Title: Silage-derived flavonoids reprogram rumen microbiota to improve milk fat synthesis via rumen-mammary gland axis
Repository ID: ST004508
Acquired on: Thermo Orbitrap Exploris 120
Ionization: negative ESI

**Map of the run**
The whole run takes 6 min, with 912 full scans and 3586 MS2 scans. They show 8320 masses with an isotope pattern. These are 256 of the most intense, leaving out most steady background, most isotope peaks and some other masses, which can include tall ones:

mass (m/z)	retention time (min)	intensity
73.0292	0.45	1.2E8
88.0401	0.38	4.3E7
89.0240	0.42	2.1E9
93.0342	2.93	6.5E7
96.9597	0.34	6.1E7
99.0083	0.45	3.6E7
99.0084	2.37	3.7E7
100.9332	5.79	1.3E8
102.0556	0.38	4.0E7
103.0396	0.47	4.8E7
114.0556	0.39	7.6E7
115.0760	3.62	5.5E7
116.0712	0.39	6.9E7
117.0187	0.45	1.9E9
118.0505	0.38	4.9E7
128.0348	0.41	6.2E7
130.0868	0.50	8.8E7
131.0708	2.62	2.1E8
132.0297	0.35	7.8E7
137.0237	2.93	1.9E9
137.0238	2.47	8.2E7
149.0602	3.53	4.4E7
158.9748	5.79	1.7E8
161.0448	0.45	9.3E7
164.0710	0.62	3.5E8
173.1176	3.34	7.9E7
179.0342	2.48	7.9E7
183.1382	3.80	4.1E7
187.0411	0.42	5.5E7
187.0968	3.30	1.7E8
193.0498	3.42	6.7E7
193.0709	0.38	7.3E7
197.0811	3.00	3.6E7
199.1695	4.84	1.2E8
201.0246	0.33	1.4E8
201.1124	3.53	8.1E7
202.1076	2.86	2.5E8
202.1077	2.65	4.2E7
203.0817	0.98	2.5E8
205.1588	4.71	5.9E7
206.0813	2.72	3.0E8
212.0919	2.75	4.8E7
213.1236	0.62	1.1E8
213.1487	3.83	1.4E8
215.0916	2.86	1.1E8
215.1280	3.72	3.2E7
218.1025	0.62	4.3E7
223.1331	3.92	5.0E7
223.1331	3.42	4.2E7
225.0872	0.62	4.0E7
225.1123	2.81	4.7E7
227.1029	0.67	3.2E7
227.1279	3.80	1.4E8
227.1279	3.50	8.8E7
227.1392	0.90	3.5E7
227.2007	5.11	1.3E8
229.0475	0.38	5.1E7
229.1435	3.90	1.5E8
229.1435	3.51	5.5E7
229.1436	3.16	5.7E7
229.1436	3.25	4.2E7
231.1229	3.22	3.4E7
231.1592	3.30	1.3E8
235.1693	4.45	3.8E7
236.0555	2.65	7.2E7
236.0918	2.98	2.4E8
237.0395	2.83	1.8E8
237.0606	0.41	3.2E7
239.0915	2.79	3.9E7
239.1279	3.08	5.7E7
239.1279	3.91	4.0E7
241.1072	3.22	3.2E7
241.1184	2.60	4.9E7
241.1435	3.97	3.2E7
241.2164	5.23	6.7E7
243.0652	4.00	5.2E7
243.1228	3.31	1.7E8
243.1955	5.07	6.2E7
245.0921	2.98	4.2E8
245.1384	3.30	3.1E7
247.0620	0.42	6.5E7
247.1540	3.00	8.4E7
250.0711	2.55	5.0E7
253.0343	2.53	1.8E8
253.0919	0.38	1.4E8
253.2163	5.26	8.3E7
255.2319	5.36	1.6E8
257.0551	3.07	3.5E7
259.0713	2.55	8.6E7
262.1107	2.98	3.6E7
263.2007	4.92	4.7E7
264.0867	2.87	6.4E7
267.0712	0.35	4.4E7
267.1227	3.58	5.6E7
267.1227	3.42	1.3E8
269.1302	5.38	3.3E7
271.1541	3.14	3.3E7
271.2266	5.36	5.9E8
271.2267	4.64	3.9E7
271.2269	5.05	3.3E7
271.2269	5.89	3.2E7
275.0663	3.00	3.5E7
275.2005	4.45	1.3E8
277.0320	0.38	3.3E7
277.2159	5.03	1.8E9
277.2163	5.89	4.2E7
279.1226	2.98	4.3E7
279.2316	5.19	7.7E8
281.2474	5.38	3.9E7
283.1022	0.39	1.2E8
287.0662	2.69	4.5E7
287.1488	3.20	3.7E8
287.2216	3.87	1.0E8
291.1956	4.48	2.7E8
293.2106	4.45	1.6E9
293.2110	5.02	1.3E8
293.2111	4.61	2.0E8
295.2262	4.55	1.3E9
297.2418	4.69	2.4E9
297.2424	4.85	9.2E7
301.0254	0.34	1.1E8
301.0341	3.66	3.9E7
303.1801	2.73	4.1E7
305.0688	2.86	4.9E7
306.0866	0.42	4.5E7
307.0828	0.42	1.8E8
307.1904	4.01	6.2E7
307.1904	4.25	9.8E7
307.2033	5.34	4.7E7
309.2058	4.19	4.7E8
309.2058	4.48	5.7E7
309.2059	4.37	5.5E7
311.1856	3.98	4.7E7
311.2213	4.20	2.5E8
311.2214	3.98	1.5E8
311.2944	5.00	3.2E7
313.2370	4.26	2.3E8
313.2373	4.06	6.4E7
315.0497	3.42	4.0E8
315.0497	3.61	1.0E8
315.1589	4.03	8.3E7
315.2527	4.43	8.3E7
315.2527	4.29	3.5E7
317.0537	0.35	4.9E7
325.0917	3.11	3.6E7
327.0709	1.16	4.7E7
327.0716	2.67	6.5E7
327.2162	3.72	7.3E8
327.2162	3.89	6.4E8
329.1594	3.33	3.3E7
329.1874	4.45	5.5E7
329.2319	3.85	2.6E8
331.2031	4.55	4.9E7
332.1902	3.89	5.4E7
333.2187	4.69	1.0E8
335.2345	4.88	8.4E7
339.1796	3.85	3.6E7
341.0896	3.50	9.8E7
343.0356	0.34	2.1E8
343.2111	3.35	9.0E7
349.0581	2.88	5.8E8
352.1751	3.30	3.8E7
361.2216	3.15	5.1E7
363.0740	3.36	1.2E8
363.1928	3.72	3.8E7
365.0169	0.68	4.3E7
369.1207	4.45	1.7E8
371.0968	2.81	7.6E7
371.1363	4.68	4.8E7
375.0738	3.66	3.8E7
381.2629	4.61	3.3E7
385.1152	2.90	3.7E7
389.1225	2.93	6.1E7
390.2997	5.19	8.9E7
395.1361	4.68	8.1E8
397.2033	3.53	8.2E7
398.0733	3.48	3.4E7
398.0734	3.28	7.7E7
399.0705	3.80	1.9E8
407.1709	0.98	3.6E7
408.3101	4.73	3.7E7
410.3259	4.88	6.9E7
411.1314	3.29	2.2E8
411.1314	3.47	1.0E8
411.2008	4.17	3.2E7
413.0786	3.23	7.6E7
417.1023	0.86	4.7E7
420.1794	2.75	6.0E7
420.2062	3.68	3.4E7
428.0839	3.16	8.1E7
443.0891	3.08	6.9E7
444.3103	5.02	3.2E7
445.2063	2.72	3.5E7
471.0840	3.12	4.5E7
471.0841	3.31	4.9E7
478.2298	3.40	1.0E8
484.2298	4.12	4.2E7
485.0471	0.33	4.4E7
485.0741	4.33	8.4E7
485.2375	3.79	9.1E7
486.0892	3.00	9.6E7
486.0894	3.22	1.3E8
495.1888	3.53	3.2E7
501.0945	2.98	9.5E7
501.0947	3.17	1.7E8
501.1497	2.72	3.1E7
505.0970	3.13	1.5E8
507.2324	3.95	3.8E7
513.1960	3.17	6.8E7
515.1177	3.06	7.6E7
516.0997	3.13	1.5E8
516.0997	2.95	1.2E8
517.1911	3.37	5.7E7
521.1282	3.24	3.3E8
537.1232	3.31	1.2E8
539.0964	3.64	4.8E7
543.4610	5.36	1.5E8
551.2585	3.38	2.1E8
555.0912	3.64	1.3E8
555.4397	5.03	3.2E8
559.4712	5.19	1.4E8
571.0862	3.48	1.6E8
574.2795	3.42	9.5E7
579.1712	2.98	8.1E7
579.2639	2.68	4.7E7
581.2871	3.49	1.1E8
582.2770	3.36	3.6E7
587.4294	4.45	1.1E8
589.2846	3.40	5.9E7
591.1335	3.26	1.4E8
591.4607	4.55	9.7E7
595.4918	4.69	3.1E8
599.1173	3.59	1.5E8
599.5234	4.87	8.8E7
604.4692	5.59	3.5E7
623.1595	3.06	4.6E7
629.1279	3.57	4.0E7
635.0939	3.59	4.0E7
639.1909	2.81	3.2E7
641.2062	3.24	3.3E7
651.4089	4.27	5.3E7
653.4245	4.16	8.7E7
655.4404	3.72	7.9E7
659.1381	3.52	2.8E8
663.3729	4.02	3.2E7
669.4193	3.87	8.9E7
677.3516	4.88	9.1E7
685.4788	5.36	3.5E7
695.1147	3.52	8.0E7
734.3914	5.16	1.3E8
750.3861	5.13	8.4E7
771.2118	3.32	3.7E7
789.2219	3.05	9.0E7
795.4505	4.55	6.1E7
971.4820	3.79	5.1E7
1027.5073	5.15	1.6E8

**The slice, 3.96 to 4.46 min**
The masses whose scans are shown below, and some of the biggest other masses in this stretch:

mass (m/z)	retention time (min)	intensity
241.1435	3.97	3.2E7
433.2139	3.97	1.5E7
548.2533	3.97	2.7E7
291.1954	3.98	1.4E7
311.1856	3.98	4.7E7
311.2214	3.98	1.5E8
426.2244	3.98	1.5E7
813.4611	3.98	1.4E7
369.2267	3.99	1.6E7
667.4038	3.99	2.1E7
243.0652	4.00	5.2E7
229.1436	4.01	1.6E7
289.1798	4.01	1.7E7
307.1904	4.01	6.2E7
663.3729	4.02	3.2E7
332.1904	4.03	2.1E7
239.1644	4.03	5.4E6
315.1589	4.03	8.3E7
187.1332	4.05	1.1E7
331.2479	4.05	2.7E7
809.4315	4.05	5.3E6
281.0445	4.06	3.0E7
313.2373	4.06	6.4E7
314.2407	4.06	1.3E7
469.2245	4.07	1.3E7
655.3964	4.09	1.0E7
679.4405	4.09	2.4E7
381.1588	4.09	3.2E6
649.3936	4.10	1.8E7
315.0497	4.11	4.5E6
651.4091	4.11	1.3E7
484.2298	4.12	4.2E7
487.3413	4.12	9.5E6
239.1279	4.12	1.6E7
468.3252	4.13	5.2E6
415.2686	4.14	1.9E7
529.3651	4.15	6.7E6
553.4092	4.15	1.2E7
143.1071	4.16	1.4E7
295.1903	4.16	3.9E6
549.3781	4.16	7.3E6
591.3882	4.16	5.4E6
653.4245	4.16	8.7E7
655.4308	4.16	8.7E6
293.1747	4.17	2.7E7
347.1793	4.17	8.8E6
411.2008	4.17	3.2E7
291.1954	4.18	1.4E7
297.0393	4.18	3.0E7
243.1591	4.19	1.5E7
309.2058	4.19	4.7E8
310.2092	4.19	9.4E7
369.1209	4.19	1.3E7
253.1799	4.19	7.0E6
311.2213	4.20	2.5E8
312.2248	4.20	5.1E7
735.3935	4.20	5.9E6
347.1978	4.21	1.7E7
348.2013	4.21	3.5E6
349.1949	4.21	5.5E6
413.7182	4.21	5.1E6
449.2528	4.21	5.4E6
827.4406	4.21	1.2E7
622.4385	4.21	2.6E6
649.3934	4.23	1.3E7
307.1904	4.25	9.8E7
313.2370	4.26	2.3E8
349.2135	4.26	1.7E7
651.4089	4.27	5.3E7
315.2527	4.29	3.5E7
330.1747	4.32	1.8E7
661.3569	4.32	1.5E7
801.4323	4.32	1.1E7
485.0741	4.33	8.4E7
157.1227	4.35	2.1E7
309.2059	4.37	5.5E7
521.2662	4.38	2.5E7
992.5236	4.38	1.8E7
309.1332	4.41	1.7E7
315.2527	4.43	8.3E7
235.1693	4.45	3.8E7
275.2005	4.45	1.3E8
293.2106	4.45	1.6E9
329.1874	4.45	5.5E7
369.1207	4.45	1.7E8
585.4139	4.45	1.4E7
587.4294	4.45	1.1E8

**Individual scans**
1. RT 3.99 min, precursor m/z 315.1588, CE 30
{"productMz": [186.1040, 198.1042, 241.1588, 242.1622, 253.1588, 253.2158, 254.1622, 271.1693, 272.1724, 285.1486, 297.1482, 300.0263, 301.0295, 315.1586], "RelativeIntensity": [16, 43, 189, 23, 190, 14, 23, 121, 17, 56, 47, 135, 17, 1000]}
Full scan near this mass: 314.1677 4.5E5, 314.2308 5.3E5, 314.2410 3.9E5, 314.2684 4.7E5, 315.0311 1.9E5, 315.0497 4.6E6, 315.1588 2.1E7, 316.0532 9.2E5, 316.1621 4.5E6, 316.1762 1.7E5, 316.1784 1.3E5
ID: [M-H]- of C19H24O4; best candidate, uncertain: Capillartemisin A, CC(C)=CCc1cc(C=CC(=O)O)cc(CC=C(C)CO)c1O. Likely class: Cinnamic acids and derivatives.
Structure candidates for C19H24O4 [M-H]-, most likely first:
  0.53 Capillartemisin A, CC(C)=CCc1cc(C=CC(=O)O)cc(CC=C(C)CO)c1O
  0.06 CC(C)=CCc1cc(C=CC(=O)O)cc2c1OC(C(C)CO)C2
  0.41 not listed
Peak assignments:
  198.1042 C14H14O-•
  241.1588 C17H21O- loss of C2H2O3
  253.1588 C18H21O- loss of CH2O3
  271.1693 C18H23O2- loss of CO2
  285.1486 C18H21O3- loss of CH2O
  297.1482 C19H21O3- loss of H2O
  315.1586 C19H23O4- precursor

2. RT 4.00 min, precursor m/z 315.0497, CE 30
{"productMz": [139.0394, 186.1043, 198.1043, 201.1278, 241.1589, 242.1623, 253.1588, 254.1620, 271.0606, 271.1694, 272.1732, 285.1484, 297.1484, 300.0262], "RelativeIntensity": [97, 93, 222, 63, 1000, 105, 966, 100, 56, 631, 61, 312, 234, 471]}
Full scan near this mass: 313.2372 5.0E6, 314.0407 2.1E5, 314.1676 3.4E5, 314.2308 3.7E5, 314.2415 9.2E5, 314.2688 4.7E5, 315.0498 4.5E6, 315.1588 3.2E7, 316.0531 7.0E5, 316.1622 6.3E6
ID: The ion is C16H11O7-. The spectrum may be mixed.

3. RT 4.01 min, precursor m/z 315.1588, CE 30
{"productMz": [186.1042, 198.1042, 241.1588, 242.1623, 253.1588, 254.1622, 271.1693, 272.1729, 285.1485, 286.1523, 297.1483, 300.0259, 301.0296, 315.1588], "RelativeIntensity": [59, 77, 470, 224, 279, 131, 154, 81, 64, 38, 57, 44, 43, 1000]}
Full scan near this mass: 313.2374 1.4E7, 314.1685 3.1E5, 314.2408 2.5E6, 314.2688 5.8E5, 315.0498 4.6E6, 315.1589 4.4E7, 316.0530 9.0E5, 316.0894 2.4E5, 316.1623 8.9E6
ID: [M-H]- of C19H24O4; best candidate, uncertain: Capillartemisin A, CC(C)=CCc1cc(C=CC(=O)O)cc(CC=C(C)CO)c1O. Likely class: Cinnamic acids and derivatives.
Structure candidates for C19H24O4 [M-H]-, most likely first:
  0.53 Capillartemisin A, CC(C)=CCc1cc(C=CC(=O)O)cc(CC=C(C)CO)c1O
  0.06 CC(C)=CCc1cc(C=CC(=O)O)cc2c1OC(C(C)CO)C2
  0.41 not listed
Peak assignments:
  186.1042 C13H14O-•
  198.1042 C14H14O-•
  241.1588 C17H21O- loss of C2H2O3
  253.1588 C18H21O- loss of CH2O3
  271.1693 C18H23O2- loss of CO2
  285.1485 C18H21O3- loss of CH2O
  297.1483 C19H21O3- loss of H2O
  315.1588 C19H23O4- precursor

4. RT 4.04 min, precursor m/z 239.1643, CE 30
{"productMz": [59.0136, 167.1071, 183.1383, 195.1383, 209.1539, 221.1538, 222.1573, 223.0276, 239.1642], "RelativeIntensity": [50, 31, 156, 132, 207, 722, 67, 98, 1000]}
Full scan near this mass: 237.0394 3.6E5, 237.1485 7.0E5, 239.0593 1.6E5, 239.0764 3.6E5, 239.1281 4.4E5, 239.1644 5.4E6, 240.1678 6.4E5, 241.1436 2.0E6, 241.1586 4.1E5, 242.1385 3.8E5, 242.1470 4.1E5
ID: The ion is C14H23O3-.
Peak assignments:
  59.0136 C2H3O2- loss of C12H20O
  167.1071 C10H15O2- loss of C4H8O
  183.1383 C11H19O2- loss of C3H4O
  195.1383 C12H19O2- loss of C2H4O
  209.1539 C13H21O2- loss of CH2O
  221.1538 C14H21O2- loss of H2O
  239.1642 C14H23O3- precursor

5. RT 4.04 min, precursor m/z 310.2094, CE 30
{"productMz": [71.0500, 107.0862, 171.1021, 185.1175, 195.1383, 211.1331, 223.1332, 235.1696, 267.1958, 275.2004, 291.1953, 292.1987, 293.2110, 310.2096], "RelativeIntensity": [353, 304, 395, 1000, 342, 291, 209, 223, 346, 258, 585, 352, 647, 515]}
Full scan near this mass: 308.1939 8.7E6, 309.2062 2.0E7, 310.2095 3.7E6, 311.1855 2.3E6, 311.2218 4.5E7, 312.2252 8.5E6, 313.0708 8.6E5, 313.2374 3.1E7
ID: The ion is C18H29O4-. What was isolated is the M+1 isotope of that ion.

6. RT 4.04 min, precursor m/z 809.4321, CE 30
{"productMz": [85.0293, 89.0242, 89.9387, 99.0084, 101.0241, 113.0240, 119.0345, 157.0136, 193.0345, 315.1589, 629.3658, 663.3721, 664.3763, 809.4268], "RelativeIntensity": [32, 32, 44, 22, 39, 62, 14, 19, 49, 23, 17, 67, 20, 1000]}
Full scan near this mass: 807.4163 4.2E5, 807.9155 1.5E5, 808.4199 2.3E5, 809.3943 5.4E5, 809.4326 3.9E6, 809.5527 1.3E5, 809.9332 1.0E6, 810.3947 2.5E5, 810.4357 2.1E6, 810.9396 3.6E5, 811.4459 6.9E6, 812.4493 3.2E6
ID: C42H65O15-; most likely C42H66O15 as [M-H]-. No structure assigned.
Structure candidates for C42H66O15 [M-H]-, most likely first:
  0.08 Azukisaponin III, CC1(C(=O)O)CCC2(C)CCC3(C)C(=CCC4C5(C)CCC(OC6OC(C(=O)O)C(O)C(O)C6OC6OC(CO)C(O)C(O)C6O)C(C)(CO)C5CCC43C)C2C1
  0.05 Spinasaponin B, CC1(C)CCC2(C(=O)O)CCC3(C)C(=CCC4C5(C)CCC(OC6OC(C(=O)O)C(O)C(OC7OC(CO)C(O)C(O)C7O)C6O)C(C)(CO)C5CCC43C)C2C1
  0.04 CC1(C)CCC2(C(=O)O)CCC3(C)C(=CCC4C5(C)CCC(OC6OC(C(=O)O)C(O)C(O)C6OC6OC(CO)C(O)C(O)C6O)C(C)(CO)C5CCC43C)C2C1
  0.83 not listed
Peak assignments:
  85.0293 C4H5O2-
  89.0242 C3H5O3-
  99.0084 C4H3O3-
  101.0241 C4H5O3-
  113.0240 C5H5O3-
  119.0345 C4H7O4-
  157.0136 C6H5O5-
  193.0345 C6H9O7-
  315.1589 C19H23O4-
  629.3658 C36H53O9- loss of C6H12O6
  663.3721 C36H55O11- loss of C6H10O4
  809.4268 C42H65O15- precursor

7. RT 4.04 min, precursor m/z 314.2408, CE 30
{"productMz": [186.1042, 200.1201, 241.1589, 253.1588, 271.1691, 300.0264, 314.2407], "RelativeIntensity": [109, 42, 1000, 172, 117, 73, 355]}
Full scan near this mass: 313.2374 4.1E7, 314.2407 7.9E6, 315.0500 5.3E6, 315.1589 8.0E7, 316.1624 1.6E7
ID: The ion is C18H33O4-. What was isolated is the M+1 isotope of that ion.

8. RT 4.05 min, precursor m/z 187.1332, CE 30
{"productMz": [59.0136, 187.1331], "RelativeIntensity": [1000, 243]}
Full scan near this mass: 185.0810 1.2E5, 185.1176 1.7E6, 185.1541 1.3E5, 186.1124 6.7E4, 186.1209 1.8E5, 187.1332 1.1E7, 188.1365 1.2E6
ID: [M-H]- of C10H20O3; best candidate, uncertain: 3-Hydroxydecanoic acid, CCCCCCCC(O)CC(=O)O.
Structure candidates for C10H20O3 [M-H]-, most likely first:
  0.65 3-Hydroxydecanoic acid, CCCCCCCC(O)CC(=O)O
  0.35 not listed
Peak assignments:
  59.0136 C2H3O2- loss of C8H16O
  187.1331 C10H19O3- precursor

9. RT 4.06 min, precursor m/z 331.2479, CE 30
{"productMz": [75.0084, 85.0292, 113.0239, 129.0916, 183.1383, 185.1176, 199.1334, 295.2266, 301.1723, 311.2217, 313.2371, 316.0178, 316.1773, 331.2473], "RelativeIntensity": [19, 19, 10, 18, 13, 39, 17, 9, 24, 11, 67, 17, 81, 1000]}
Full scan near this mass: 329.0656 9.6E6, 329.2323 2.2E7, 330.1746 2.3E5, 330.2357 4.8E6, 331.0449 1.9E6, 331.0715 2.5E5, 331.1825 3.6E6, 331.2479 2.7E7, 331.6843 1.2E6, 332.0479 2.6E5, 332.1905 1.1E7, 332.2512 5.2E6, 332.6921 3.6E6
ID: C18H35O5-; most likely C18H36O5 as [M-H]-. No structure assigned. Likely class: Fatty Acyls.
Peak assignments:
  75.0084 C2H3O3-
  85.0292 C4H5O2-
  113.0239 C5H5O3-
  129.0916 C7H13O2-
  183.1383 C11H19O2- loss of C7H16O3
  185.1176 C10H17O3- loss of C8H18O2
  199.1334 C11H19O3- loss of C7H16O2
  295.2266 C18H31O3- loss of 2 H2O
  313.2371 C18H33O4- loss of H2O
  331.2473 C18H35O5- precursor

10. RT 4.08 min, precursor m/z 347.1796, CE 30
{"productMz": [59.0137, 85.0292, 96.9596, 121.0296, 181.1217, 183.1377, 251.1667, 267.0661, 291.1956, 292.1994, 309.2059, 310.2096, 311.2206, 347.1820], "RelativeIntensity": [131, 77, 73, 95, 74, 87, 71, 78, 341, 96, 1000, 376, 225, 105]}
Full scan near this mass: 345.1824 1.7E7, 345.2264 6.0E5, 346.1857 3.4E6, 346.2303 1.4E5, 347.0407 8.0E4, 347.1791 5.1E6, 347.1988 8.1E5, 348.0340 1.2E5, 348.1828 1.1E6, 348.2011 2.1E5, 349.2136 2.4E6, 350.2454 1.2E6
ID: Low-mass fragments fit 85.0292 C4H5O2-, 59.0137 C2H3O2-.

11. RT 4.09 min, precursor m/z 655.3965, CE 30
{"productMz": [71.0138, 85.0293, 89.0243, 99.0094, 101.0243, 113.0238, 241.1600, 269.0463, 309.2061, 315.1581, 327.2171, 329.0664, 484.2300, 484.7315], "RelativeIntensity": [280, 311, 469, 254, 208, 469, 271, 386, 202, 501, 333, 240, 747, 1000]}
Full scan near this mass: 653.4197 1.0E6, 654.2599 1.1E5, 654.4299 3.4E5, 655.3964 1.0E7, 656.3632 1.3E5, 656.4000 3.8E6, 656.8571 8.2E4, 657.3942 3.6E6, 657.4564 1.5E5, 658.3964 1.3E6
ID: Tentative composition C36H60ClO8-. This ion alone may not settle the call.
Peak assignments:
  71.0138 C3H3O2-
  85.0293 C4H5O2-
  89.0243 C3H5O3-
  99.0094 C4H3O3-
  101.0243 C4H5O3-
  113.0238 C5H5O3-
  309.2061 C18H29O4-
  315.1581 C19H23O4-
  327.2171 C18H31O5-

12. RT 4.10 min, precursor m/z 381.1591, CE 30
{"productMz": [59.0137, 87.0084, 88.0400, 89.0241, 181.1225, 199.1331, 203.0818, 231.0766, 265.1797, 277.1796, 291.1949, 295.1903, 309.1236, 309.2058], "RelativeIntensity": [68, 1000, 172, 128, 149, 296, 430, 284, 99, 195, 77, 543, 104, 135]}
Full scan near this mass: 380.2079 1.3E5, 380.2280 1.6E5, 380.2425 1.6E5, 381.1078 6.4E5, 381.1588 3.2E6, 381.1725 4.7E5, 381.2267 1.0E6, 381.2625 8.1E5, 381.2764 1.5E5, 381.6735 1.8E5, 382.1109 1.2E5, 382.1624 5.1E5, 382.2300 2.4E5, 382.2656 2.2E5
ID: Tentative composition C18H31Cl2O4-. This ion alone may not settle the call. The spectrum may be mixed.

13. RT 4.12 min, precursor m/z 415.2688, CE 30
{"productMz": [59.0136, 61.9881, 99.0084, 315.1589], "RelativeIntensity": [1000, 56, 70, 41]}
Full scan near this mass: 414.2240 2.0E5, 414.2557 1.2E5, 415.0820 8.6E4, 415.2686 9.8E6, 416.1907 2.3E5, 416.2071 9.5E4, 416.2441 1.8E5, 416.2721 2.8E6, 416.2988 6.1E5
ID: Tentative composition C22H39O7-. This ion alone may not settle the call.
Peak assignments:
  59.0136 C2H3O2-
  99.0084 C4H3O3-

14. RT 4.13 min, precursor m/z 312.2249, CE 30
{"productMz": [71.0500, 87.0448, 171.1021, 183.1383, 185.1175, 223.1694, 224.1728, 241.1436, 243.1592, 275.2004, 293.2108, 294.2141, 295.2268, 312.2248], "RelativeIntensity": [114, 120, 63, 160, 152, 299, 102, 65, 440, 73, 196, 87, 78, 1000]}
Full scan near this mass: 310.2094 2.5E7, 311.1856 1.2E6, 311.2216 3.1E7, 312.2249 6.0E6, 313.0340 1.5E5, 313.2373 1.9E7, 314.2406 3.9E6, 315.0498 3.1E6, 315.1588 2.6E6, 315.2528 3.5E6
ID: Tentative composition C18H31O4-. What was isolated is the M+1 isotope of that ion.

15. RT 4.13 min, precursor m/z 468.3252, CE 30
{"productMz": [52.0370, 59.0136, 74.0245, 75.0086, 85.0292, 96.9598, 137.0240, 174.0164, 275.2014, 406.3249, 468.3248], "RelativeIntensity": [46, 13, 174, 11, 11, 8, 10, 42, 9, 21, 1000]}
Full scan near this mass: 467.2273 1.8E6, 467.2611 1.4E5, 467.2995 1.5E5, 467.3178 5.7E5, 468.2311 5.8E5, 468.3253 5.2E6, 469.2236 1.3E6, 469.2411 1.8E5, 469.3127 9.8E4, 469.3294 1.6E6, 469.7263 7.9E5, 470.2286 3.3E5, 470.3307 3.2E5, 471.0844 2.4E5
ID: Low-mass fragments fit 85.0292 C4H5O2-, 75.0086 C2H3O3-, 74.0245 C2H4NO2-, 59.0136 C2H3O2-. Often a marker: 74.0245 (glycinate); isomers are possible. Candidate ion formulas, none certain: C25H46N3O3S-, score 0.13.

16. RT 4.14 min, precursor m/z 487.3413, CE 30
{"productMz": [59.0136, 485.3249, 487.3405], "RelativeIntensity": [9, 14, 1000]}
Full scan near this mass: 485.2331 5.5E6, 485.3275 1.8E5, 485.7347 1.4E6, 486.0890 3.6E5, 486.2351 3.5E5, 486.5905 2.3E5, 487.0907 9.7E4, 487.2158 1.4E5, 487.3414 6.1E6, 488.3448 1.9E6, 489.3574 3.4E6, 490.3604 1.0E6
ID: C30H47O5-; most likely C30H48O5 as [M-H]-. No structure assigned.

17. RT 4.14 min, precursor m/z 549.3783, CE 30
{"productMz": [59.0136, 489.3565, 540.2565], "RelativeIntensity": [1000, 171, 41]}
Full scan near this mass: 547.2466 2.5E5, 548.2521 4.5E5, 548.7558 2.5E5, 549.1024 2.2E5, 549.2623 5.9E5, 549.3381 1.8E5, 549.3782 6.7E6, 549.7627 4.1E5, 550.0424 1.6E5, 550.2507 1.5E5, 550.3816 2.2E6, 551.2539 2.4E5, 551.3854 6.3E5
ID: Neutral losses: C2H4O2 to 489.3565. Candidate ion formulas, none certain: C32H53O7-, score 0.73. The first would be C32H54O7 as [M-H]-. Assuming C32H53O7-: fragments: 489.3565 C30H49O5-, 59.0136 C2H3O2-.

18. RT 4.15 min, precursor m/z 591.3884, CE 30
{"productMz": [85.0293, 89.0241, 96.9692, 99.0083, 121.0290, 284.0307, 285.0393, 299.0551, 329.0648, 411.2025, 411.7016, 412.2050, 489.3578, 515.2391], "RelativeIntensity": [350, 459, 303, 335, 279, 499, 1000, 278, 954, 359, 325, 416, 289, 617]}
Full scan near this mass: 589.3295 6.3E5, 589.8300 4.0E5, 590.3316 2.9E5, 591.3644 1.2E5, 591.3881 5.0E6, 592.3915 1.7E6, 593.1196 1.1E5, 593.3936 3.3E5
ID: Tentative composition C34H55O8-. This ion alone may not settle the call.

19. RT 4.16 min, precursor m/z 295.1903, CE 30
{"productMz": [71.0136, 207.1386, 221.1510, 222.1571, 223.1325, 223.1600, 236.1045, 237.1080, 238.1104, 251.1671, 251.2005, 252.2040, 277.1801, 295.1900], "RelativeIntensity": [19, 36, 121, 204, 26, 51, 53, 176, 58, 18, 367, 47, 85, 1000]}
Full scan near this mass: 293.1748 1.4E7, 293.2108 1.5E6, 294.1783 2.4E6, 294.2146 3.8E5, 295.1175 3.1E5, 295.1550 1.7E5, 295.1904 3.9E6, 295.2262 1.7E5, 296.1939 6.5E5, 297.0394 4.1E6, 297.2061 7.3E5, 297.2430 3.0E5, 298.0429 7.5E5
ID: Tentative composition C17H27O4-.

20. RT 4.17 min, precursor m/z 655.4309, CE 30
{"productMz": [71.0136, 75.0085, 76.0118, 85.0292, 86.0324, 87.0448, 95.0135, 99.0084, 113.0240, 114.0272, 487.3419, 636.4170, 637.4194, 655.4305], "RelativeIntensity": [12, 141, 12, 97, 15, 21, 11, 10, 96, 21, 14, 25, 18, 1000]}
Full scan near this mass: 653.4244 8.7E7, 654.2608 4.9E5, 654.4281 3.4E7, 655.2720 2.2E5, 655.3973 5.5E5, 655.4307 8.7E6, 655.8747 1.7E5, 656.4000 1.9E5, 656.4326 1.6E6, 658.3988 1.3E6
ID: Tentative composition C36H61O10-. What was isolated is the M+2 isotope of that ion.

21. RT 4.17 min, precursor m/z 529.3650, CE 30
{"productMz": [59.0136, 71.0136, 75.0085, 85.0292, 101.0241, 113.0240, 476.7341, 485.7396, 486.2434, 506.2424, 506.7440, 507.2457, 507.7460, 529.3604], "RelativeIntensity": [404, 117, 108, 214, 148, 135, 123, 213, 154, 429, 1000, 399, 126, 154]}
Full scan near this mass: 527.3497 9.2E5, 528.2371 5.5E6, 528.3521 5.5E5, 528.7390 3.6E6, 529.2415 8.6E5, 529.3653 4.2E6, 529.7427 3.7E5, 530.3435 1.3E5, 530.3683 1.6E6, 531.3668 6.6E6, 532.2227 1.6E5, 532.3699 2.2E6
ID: Low-mass fragments fit 113.0240 C5H5O3-, 101.0241 C4H5O3-, 85.0292 C4H5O2-, 75.0085 C2H3O3-, 71.0136 C3H3O2-, 59.0136 C2H3O2-. The spectrum may be mixed.

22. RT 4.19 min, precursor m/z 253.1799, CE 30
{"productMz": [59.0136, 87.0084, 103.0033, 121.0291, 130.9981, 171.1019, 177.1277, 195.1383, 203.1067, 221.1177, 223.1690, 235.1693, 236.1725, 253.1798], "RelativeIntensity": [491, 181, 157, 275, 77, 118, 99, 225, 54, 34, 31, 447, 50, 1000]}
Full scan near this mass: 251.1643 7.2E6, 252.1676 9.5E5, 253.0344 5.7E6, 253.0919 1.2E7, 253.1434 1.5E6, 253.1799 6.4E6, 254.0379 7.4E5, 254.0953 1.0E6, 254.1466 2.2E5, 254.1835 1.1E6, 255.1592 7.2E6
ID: A weak lead: FA 15:2;O, C15H26O3, [M-H]-. The spectrum may be mixed.
Peak assignments:
  59.0136 C2H3O2- loss of C13H22O
  87.0084 C3H3O3- loss of C12H22
  121.0291 C7H5O2-
  171.1019 C9H15O3- loss of C6H10
  177.1277 C12H17O- loss of C3H8O2
  195.1383 C12H19O2- loss of C3H6O
  223.1690 C14H23O2- loss of CH2O
  235.1693 C15H23O2- loss of H2O
  253.1798 C15H25O3- precursor

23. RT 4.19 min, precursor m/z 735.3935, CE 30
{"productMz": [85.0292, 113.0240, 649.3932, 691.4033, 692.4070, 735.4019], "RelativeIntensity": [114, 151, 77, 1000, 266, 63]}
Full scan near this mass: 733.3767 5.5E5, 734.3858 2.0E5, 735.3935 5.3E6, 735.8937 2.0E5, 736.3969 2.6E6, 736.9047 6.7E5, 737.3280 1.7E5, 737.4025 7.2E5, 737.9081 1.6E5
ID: C39H59O13-; most likely C39H60O13 as [M-H]-. No structure assigned.
Peak assignments:
  85.0292 C4H5O2-
  113.0240 C5H5O3-
  649.3932 C36H57O10- loss of C3H2O3
  691.4033 C38H59O11- loss of CO2
  735.4019 C39H59O13- precursor

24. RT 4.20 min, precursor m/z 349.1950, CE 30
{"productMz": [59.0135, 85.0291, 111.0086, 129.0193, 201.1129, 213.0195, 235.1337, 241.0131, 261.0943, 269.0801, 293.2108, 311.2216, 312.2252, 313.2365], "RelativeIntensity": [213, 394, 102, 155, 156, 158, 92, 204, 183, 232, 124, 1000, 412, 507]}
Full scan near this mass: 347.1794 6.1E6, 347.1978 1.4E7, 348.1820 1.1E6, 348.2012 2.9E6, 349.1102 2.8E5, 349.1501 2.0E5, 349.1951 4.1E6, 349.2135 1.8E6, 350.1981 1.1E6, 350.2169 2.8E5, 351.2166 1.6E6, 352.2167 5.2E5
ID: Tentative composition C18H32ClO4-. What was isolated is the M+2 isotope of that ion.

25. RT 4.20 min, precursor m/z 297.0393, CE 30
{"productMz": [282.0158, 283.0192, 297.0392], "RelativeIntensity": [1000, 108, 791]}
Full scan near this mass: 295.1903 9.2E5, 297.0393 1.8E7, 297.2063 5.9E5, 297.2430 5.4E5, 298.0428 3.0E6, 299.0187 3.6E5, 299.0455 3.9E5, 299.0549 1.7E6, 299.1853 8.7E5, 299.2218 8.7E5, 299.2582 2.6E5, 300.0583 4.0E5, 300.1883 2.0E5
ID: C16H9O6-; most likely C16H10O6 as [M-H]-. No structure assigned.
Structure candidates for C16H10O6 [M-H]-, most likely first:
  0.08 8,9-dihydroxy-10-methoxy-[1]benzofuro[3,2-c]chromen-6-one, COc1c(O)c(O)cc2c1oc1c3ccccc3oc(=O)c21
  0.06 Sativol, COc1ccc2c(oc(=O)c3c4ccc(O)cc4oc23)c1O
  0.05 4',5'-Dihydroxy-7-methoxy-5,2'-oxido-4-phenylcoumarin, COc1cc2oc(O)cc3c4cc(O)c(=O)cc4oc(c1)c23
  0.04 3'-Methoxycoumestrol, COc1cc2c(cc1O)oc1c3ccc(O)cc3oc(=O)c21
  0.04 Trifoliol, COc1cc(O)c2c(c1)oc1c3ccc(O)cc3oc(=O)c12
  0.73 not listed

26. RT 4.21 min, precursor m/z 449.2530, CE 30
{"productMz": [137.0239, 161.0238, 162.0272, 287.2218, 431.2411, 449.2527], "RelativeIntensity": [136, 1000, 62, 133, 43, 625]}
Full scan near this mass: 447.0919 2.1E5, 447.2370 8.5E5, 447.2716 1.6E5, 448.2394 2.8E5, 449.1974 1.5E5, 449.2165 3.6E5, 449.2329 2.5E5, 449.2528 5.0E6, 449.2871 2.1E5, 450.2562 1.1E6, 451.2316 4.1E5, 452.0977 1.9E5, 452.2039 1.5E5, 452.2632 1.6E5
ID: C25H37O7-; most likely C25H38O7 as [M-H]-. No structure assigned. Likely class: Cinnamic acids and derivatives.
Peak assignments:
  137.0239 C7H5O3-
  161.0238 C9H5O3-
  287.2218 C16H31O4- loss of C9H6O3
  431.2411 C25H35O6- loss of H2O
  449.2527 C25H37O7- precursor

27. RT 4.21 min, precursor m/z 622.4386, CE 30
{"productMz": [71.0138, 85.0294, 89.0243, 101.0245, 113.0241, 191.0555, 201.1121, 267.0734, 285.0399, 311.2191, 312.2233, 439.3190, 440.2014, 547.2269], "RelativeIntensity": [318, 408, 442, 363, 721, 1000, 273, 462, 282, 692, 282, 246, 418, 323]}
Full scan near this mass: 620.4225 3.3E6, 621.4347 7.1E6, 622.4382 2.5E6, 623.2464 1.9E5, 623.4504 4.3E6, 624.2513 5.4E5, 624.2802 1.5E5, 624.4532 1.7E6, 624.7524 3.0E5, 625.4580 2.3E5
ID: Low-mass fragments fit 113.0241 C5H5O3-, 101.0245 C4H5O3-, 89.0243 C3H5O3-, 85.0294 C4H5O2-, 71.0138 C3H3O2-. Often a marker: 113.0241 (hexuronic acid or hexose fragment), 89.0243 (lactate); isomers are possible.

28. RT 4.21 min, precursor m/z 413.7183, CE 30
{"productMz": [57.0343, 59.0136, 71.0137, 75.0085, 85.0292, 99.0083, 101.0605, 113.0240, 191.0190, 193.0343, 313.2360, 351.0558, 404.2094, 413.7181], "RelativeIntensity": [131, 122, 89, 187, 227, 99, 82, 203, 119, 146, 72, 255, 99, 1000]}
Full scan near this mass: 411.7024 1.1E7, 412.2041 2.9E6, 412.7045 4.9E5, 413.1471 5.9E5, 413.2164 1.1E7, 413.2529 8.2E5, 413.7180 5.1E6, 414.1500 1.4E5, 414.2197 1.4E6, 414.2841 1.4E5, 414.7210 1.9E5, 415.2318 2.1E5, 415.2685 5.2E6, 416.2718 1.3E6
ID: Low-mass fragments fit 113.0240 C5H5O3-, 101.0605 C5H9O2-, 99.0083 C4H3O3-, 85.0292 C4H5O2-, 75.0085 C2H3O3-, 71.0137 C3H3O2-, 59.0136 C2H3O2-, 57.0343 C3H5O-. Often a marker: 113.0240 (hexuronic acid or hexose fragment); isomers are possible. The spectrum may be mixed.

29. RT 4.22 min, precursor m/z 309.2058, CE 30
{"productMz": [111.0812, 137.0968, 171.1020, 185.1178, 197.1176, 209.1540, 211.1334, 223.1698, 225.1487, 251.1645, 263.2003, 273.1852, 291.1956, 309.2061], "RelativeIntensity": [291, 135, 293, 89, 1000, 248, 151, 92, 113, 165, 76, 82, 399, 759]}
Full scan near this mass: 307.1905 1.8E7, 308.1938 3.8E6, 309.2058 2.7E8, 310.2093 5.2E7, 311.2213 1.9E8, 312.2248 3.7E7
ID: The ion is C18H29O4-.
Peak assignments:
  111.0812 C7H11O- loss of C11H18O3
  137.0968 C9H13O- loss of C9H16O3
  171.1020 C9H15O3- loss of C9H14O
  185.1178 C10H17O3- loss of C8H12O
  197.1176 C11H17O3- loss of C7H12O
  209.1540 C13H21O2- loss of C5H8O2
  211.1334 C12H19O3- loss of C6H10O
  223.1698 C14H23O2- loss of C4H6O2
  225.1487 C13H21O3- loss of C5H8O
  251.1645 C15H23O3- loss of C3H6O
  263.2003 C17H27O2- loss of CH2O2
  273.1852 C18H25O2- loss of 2 H2O
  291.1956 C18H27O3- loss of H2O
  309.2061 C18H29O4- precursor

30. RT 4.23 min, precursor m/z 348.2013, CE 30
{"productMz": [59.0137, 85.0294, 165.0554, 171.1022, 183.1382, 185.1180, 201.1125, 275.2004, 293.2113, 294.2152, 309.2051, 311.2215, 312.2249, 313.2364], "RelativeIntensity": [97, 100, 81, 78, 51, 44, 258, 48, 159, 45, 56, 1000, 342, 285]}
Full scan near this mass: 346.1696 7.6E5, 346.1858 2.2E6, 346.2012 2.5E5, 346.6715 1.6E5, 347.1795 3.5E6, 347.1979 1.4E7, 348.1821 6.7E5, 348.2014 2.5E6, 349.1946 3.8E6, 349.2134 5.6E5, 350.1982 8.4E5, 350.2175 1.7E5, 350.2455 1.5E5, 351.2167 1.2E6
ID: Tentative composition C18H32ClO4-. What was isolated is the M+1 isotope of that ion.

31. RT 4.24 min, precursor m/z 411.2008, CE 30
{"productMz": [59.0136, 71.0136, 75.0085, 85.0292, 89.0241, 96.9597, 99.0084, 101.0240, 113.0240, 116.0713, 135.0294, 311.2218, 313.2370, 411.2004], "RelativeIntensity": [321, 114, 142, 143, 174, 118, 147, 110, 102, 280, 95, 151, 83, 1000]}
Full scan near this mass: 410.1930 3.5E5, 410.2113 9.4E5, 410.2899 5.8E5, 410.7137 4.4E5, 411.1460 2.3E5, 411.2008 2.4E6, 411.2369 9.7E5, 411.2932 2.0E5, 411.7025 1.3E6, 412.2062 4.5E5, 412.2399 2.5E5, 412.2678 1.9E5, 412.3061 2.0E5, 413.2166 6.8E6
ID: Likely multiply charged ion. This ion alone may not settle the call. The spectrum may be mixed.

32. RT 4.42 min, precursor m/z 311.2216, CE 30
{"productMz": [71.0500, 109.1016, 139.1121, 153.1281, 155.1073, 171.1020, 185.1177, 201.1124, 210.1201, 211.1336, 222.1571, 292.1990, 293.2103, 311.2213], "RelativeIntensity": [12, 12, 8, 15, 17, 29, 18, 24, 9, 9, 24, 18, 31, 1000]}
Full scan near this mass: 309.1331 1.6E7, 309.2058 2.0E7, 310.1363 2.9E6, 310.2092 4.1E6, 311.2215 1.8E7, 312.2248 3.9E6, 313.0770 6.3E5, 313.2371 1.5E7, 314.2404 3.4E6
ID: The ion is C18H31O4-.
Peak assignments:
  71.0500 C4H7O-
  109.1016 C8H13-
  139.1121 C9H15O- loss of C9H16O3
  153.1281 C10H17O- loss of C8H14O3
  155.1073 C9H15O2- loss of C9H16O2
  171.1020 C9H15O3- loss of C9H16O
  185.1177 C10H17O3- loss of C8H14O
  201.1124 C10H17O4- loss of C8H14
  211.1336 C12H19O3- loss of C6H12O
  293.2103 C18H29O3- loss of H2O
  311.2213 C18H31O4- precursor

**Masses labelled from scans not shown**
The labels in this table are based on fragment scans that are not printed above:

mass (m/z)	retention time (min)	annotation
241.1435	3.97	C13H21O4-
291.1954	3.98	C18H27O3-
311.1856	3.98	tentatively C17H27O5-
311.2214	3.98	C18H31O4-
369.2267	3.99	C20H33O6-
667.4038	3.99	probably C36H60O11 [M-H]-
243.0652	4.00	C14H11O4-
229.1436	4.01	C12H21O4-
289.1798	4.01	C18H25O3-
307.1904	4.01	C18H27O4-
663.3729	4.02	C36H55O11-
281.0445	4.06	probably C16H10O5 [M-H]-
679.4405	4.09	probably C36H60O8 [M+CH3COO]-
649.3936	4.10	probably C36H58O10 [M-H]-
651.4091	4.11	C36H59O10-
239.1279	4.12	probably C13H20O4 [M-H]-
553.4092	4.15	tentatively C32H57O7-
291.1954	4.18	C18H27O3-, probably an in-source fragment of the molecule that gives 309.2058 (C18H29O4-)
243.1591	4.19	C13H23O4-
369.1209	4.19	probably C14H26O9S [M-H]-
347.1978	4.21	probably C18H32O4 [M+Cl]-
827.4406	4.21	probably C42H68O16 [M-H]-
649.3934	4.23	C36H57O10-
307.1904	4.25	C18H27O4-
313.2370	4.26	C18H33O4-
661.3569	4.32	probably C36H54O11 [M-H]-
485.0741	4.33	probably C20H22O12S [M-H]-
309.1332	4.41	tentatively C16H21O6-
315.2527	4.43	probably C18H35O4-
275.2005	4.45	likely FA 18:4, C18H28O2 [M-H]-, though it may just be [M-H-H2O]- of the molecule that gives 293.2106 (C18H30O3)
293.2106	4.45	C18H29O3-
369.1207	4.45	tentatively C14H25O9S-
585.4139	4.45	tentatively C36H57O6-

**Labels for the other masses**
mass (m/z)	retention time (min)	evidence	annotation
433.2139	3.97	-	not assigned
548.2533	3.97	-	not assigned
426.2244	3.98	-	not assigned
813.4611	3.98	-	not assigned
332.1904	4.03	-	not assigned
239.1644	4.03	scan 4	C14H23O3-
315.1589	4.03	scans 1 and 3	tentatively Capillartemisin A, C19H24O4 [M-H]-
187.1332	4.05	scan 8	tentatively 3-Hydroxydecanoic acid, C10H20O3 [M-H]-
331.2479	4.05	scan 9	probably C18H36O5 [M-H]-
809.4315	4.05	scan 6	probably C42H66O15 [M-H]-
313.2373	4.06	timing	probably [M-H-H2O]- of the molecule that gives 331.2479 (C18H36O5)
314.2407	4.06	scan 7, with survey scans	probably an isotope peak of 313.2373
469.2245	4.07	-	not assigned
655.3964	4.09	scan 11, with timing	probably [M+Cl]- of the molecule that gives 679.4405 (C36H60O8)
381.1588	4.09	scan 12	tentatively C18H31Cl2O4- (the spectrum may be mixed)
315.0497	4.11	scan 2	probably C16H11O7- (the spectrum may be mixed)
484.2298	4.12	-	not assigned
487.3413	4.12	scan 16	probably C30H48O5 [M-H]-
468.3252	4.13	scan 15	not assigned
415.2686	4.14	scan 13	tentatively C22H39O7-
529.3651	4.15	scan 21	not assigned
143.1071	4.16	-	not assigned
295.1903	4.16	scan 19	tentatively C17H27O4-
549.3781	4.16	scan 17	not assigned
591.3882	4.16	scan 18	tentatively C34H55O8-
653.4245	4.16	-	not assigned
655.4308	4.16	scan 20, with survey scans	probably an isotope peak of 653.4245
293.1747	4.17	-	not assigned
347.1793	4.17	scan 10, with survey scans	probably an isotope peak of 345.1824
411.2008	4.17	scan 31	probably a multiply charged ion
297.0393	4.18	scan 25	probably C16H10O6 [M-H]-
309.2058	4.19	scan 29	C18H29O4-
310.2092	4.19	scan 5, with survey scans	probably an isotope peak of 309.2058
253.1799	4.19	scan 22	tentatively FA 15:2;O, C15H26O3 [M-H]- (the spectrum may be mixed)
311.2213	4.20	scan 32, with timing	probably [M-H]- of the molecule that gives 347.1978 (C18H32O4)
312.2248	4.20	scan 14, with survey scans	probably an isotope peak of 311.2213
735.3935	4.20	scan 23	probably C39H60O13 [M-H]-
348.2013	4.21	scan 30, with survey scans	probably an isotope peak of 347.1978
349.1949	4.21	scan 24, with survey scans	probably an isotope peak of 347.1978
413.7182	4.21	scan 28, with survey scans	probably an isotope peak of 413.2165
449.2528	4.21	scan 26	probably C25H38O7 [M-H]-
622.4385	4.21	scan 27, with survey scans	probably an isotope peak of 621.4348
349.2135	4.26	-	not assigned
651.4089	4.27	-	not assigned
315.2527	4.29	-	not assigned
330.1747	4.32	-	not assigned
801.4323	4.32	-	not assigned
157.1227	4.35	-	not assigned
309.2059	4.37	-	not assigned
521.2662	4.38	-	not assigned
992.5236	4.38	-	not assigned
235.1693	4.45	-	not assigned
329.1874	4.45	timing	probably [M+Cl]- of the molecule that gives 293.2106 (C18H30O3)
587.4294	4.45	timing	probably [2M-H]- of the molecule that gives 293.2106 (C18H30O3)

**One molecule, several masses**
- At 4.05 min, 2 masses probably come from one molecule, C18H36O5: 331.2479 [M-H]- and 313.2373 [M-H-H2O]-.
- At 4.09 min, 2 masses probably come from one molecule, C36H60O8: 679.4405 [M+CH3COO]- and 655.3964 [M+Cl]-.
- At 4.21 min, 2 masses probably come from one molecule, C18H32O4: 347.1978 [M+Cl]- and 311.2213 [M-H]-.
- At 4.45 min, 3 masses probably come from one molecule, C18H30O3: 293.2106 [M-H]-, 329.1874 [M+Cl]- and 587.4294 [2M-H]-.